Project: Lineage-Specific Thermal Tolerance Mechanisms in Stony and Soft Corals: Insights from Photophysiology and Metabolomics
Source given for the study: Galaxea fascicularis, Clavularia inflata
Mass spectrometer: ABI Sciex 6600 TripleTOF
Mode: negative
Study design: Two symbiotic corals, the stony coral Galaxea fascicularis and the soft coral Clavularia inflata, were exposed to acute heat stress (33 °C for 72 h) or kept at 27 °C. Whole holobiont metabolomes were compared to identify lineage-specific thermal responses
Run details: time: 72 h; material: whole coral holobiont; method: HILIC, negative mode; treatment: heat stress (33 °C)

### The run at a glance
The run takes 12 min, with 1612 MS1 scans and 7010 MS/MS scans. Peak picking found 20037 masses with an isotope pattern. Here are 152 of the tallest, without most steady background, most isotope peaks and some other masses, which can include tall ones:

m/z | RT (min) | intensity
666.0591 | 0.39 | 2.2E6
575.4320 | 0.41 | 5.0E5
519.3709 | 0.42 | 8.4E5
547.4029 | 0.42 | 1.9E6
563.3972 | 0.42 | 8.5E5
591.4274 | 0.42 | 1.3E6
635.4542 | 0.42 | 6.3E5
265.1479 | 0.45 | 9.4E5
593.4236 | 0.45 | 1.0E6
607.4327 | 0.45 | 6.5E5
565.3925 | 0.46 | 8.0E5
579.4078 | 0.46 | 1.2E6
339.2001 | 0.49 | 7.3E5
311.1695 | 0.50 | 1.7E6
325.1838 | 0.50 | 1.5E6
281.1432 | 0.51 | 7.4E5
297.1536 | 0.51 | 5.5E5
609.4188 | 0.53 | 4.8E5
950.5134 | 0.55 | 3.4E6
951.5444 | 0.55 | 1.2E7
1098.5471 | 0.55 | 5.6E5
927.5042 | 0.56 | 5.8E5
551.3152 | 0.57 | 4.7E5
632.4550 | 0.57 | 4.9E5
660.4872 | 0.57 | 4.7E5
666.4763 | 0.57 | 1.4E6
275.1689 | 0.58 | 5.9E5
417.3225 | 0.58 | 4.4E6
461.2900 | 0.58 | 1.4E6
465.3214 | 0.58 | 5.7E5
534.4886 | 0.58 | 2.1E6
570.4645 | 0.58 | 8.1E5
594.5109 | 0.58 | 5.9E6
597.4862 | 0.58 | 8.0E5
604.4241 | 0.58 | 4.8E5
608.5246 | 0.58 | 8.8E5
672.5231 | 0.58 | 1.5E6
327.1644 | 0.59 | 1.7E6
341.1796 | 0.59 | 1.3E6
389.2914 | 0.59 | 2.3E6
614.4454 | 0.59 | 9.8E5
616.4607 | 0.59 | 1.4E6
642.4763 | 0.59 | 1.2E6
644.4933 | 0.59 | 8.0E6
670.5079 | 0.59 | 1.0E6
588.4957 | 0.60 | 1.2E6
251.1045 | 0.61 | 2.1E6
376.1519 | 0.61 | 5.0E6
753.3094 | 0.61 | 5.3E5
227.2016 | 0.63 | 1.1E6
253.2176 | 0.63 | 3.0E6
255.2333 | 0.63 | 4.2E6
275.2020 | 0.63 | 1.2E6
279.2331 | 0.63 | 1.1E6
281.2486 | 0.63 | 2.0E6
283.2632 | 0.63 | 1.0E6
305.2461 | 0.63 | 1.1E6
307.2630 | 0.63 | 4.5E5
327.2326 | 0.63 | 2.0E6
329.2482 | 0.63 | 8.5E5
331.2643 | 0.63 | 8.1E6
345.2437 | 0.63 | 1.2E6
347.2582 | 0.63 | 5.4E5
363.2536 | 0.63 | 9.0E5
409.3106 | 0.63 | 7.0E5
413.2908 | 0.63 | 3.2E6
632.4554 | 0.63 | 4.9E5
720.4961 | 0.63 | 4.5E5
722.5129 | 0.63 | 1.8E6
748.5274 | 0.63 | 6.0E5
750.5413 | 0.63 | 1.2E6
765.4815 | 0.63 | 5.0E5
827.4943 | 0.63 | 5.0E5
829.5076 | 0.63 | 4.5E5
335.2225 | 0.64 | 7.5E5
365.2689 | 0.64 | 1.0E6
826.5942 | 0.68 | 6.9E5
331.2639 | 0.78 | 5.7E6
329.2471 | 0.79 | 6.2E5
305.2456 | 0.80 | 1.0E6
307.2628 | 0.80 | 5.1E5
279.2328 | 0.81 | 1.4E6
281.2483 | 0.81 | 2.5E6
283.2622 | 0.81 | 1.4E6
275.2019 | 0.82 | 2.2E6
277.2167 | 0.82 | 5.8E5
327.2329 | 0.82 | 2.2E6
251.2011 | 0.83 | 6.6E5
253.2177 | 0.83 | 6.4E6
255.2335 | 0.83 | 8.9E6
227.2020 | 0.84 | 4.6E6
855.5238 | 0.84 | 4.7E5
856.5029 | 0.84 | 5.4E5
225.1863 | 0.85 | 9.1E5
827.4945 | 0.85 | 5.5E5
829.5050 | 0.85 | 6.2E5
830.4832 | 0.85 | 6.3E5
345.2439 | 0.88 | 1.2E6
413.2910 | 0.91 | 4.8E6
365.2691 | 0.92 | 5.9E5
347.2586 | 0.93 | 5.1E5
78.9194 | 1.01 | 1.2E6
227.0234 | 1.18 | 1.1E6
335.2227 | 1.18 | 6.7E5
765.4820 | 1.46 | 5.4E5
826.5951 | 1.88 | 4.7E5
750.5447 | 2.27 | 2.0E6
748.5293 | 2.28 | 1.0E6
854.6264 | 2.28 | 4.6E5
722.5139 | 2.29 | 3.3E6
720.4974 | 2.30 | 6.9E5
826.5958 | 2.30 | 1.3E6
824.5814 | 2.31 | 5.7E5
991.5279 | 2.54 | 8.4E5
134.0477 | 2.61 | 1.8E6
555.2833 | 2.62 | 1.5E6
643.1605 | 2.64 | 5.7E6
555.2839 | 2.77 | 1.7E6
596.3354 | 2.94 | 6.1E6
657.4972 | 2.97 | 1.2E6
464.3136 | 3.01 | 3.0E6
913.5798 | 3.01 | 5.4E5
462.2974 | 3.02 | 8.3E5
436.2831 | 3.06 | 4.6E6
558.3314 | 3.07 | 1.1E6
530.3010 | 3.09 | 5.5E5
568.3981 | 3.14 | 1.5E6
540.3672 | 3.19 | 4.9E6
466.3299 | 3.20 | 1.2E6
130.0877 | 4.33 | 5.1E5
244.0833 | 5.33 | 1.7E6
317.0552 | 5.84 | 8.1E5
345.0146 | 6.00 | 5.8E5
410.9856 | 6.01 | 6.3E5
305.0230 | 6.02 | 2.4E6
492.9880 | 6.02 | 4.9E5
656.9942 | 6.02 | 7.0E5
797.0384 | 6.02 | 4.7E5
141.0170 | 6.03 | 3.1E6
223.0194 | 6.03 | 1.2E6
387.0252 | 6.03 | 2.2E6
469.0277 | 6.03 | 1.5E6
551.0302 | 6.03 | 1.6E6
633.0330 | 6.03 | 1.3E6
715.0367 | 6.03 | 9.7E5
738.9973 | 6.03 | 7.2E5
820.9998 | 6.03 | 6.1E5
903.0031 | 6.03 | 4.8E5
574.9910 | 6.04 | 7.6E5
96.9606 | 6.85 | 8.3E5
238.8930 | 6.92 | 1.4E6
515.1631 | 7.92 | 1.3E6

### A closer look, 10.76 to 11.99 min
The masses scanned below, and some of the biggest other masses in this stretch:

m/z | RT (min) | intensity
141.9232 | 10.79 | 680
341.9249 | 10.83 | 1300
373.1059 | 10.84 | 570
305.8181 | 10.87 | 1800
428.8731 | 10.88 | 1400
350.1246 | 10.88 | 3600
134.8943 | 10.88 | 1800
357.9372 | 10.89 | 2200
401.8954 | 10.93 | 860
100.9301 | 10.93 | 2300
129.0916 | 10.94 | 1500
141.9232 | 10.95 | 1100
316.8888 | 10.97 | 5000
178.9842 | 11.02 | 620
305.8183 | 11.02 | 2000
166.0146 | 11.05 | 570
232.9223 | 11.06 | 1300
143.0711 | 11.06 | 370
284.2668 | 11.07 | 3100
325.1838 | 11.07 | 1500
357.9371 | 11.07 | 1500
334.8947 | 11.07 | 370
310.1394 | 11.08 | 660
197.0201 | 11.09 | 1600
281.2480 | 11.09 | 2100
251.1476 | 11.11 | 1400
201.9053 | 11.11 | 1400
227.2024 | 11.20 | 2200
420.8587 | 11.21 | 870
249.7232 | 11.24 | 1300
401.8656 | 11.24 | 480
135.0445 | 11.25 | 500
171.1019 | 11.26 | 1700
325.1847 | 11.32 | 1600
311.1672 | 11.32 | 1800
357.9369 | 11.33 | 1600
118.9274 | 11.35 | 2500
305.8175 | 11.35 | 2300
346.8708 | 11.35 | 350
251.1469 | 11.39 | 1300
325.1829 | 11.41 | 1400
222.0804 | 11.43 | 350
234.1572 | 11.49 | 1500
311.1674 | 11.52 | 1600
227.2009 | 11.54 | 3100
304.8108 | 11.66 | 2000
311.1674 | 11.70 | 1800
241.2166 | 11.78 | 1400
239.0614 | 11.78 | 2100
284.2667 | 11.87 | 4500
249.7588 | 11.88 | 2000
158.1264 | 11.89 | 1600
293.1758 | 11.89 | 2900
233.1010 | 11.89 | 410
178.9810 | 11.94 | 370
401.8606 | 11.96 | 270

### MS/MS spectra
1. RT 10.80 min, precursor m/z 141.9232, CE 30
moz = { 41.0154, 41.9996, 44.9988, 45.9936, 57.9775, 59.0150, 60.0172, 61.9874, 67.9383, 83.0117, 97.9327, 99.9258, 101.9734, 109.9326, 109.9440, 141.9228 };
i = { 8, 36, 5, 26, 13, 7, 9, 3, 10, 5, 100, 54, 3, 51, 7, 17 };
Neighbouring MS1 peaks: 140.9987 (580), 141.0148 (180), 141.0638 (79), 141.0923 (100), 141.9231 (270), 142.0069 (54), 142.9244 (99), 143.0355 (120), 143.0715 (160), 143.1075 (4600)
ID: Reads as inorganic or metal-containing ion.

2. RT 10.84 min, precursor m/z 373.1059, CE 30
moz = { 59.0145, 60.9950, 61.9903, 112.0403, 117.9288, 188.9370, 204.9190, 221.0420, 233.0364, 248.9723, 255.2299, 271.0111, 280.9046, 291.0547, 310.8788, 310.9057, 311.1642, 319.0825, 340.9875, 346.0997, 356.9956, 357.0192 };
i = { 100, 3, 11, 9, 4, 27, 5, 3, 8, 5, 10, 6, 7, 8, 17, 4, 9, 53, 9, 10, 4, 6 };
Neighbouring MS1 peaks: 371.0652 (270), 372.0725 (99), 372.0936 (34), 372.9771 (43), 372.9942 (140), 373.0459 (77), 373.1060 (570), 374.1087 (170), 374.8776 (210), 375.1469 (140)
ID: Small ions: 112.0403 C5H6NO2-, 59.0145 C2H3O2-.

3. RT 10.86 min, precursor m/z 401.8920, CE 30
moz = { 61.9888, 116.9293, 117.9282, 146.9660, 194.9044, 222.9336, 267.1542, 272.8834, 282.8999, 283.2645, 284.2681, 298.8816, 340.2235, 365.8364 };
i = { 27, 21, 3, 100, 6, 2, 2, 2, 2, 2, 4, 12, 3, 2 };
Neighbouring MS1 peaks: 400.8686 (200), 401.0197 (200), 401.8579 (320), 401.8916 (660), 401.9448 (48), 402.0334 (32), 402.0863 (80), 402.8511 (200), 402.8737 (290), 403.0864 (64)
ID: Reads as inorganic or metal-containing ion.

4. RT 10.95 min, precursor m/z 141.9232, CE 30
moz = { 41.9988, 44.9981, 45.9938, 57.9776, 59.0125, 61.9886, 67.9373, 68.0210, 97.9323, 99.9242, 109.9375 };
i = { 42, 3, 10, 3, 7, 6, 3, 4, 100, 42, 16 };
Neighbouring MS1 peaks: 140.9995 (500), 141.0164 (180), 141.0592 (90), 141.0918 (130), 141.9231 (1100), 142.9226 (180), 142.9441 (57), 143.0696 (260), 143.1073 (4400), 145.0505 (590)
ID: Reads as inorganic or metal-containing ion.

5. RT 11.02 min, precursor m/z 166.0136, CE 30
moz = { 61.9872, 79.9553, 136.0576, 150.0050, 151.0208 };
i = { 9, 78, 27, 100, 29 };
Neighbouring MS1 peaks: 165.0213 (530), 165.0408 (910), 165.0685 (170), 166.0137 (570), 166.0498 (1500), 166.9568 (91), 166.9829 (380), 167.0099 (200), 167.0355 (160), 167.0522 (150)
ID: Tentative composition C7H4NO4-. Some main peaks are unassigned, so the spectrum may be mixed. The spectrum may be mixed.

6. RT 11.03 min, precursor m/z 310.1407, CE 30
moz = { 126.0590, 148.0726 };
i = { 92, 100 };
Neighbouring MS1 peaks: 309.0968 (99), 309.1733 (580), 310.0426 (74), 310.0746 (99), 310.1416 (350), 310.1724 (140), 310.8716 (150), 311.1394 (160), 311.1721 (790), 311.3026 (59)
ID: Tentative composition C14H20N3O5-. A better scan would help confirm this.
Annotated peaks: 148.0726 C4H10N3O3-

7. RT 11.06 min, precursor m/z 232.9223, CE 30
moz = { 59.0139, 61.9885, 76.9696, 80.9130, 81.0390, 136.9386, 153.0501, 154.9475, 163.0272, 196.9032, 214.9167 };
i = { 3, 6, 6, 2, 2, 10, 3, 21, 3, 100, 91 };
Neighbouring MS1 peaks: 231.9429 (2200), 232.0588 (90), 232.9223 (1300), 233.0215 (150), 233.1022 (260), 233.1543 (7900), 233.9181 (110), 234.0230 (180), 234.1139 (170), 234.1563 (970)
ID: Reads as inorganic or metal-containing ion. The spectrum may be mixed.

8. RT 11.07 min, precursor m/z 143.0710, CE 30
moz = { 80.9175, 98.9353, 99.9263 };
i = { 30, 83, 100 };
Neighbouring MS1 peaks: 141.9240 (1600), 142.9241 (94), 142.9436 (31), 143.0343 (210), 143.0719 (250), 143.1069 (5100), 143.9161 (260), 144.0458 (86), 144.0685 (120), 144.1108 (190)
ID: Ion formula C7H11O3-; adduct and structure open. Some main peaks are unassigned, so the spectrum may be mixed. The spectrum may be mixed.

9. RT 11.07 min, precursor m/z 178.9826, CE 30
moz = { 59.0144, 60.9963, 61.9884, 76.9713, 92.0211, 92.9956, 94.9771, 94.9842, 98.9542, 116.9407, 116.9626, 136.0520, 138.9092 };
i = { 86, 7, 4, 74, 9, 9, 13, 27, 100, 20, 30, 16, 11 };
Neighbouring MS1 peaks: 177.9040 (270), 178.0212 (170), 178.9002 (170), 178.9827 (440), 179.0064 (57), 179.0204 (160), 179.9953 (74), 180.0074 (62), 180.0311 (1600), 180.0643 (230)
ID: Reads as inorganic or metal-containing ion. The spectrum may be mixed.

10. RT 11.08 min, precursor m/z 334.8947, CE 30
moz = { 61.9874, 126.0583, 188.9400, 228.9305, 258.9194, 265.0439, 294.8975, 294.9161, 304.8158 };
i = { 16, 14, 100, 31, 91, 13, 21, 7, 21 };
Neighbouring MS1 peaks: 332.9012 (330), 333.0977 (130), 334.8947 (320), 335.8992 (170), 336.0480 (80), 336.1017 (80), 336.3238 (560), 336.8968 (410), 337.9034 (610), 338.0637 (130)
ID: Reads as inorganic or metal-containing ion.

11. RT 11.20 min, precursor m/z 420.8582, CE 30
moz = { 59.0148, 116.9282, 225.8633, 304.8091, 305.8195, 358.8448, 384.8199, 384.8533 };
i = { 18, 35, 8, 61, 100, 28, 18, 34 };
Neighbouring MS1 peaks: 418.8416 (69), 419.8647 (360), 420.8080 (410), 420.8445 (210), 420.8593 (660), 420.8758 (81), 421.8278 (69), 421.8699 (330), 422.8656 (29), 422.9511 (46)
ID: Reads as inorganic or metal-containing ion. The spectrum may be mixed.

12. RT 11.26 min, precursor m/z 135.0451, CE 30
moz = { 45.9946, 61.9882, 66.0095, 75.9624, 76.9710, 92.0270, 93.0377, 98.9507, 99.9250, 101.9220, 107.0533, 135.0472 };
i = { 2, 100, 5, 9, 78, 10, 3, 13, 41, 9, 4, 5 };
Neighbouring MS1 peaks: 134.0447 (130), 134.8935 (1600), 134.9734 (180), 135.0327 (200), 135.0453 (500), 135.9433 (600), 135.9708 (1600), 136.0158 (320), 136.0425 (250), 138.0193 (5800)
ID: Tentative composition C8H7O2-. Some main peaks are unassigned, so the spectrum may be mixed. The spectrum may be mixed.

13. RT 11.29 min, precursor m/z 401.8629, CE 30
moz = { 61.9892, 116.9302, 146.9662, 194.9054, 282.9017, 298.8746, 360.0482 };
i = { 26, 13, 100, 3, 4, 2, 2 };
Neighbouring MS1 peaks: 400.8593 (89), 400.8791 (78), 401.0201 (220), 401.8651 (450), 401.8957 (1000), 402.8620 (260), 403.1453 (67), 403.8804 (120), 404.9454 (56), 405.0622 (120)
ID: Reads as inorganic or metal-containing ion. The spectrum may be mixed.

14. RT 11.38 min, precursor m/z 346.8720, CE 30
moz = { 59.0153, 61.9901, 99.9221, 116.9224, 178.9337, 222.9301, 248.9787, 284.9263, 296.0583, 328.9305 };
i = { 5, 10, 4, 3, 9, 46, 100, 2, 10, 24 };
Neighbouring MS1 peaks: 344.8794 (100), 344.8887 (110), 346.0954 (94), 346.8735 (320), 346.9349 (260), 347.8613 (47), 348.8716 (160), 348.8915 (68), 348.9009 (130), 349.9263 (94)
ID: Reads as inorganic or metal-containing ion.

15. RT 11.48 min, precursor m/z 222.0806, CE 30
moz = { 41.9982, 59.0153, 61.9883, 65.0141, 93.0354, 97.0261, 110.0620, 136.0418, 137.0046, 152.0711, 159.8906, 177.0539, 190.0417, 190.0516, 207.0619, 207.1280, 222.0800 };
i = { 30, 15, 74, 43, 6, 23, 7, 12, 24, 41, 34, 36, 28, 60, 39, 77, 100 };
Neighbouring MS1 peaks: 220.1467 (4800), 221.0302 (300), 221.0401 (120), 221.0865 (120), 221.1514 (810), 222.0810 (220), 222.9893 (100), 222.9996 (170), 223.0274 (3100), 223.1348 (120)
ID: No confident match or formula. The spectrum may be mixed.

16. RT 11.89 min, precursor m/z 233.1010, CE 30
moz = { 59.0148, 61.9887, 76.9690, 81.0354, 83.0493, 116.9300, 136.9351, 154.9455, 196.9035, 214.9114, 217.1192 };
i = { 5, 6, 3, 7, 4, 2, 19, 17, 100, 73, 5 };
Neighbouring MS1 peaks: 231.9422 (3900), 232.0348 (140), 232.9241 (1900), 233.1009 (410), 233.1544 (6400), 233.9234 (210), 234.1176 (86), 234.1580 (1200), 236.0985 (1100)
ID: Small ions: 81.0354 C5H5O-. The spectrum may be mixed.

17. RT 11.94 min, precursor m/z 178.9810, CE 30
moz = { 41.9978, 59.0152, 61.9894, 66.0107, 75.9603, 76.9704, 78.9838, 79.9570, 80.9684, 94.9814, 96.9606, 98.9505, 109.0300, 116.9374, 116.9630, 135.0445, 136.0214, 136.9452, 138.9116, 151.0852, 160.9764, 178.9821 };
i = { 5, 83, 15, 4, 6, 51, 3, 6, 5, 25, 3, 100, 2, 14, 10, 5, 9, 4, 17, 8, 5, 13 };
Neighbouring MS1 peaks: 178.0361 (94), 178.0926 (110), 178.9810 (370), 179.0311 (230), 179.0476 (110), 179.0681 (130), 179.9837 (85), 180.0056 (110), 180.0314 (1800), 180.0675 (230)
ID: Reads as inorganic or metal-containing ion. The spectrum may be mixed.

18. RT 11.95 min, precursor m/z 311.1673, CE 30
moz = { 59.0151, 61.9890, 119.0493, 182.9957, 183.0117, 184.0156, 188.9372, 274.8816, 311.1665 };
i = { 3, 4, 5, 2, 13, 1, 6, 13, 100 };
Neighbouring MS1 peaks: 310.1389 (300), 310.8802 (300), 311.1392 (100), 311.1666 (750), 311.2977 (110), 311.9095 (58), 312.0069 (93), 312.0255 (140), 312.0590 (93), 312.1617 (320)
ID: Tentative composition C17H27O3S-. The call may need more than this one scan.

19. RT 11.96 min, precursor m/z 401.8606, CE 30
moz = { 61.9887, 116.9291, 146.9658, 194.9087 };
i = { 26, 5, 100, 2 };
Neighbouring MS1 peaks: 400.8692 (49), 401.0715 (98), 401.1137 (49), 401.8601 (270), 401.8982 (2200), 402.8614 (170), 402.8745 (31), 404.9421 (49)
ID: Reads as inorganic or metal-containing ion. The spectrum may be mixed.

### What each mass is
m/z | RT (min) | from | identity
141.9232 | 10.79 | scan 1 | probably an inorganic or metal-containing ion
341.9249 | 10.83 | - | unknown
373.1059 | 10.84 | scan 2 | unknown
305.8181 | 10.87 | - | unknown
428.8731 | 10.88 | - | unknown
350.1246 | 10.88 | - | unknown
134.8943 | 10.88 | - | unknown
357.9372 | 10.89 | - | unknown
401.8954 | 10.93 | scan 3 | probably an inorganic or metal-containing ion
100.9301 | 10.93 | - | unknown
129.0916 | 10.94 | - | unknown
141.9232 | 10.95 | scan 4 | probably an inorganic or metal-containing ion
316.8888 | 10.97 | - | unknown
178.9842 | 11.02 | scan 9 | probably an inorganic or metal-containing ion
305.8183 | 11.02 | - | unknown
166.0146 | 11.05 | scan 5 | tentatively C7H4NO4- (the spectrum may be mixed)
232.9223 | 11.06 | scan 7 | probably an inorganic or metal-containing ion
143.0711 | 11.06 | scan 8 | probably C7H11O3- (the spectrum may be mixed)
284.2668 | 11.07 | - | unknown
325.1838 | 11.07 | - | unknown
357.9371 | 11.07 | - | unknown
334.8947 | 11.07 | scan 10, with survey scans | probably an isotope peak of 332.9016
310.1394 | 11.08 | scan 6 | tentatively C14H20N3O5-
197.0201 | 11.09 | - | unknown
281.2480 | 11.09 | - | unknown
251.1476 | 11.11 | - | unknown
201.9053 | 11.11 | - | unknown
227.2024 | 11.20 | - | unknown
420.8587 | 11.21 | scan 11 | probably an inorganic or metal-containing ion
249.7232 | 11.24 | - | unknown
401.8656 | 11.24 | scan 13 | probably an inorganic or metal-containing ion
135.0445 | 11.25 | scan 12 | tentatively C8H7O2- (the spectrum may be mixed)
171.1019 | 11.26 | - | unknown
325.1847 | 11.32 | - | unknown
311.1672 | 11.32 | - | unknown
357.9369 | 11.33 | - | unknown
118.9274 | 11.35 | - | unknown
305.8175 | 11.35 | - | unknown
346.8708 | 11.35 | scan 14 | probably an inorganic or metal-containing ion
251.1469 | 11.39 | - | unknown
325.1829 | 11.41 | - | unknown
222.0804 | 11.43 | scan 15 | unknown
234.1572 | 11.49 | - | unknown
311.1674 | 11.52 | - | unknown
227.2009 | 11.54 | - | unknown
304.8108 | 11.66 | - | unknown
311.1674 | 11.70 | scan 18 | tentatively C17H27O3S-
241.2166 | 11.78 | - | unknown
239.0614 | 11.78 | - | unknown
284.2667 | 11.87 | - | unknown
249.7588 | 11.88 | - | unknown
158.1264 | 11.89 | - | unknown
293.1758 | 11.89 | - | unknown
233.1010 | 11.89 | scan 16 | unknown
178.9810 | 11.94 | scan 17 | probably an inorganic or metal-containing ion
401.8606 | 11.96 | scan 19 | probably an inorganic or metal-containing ion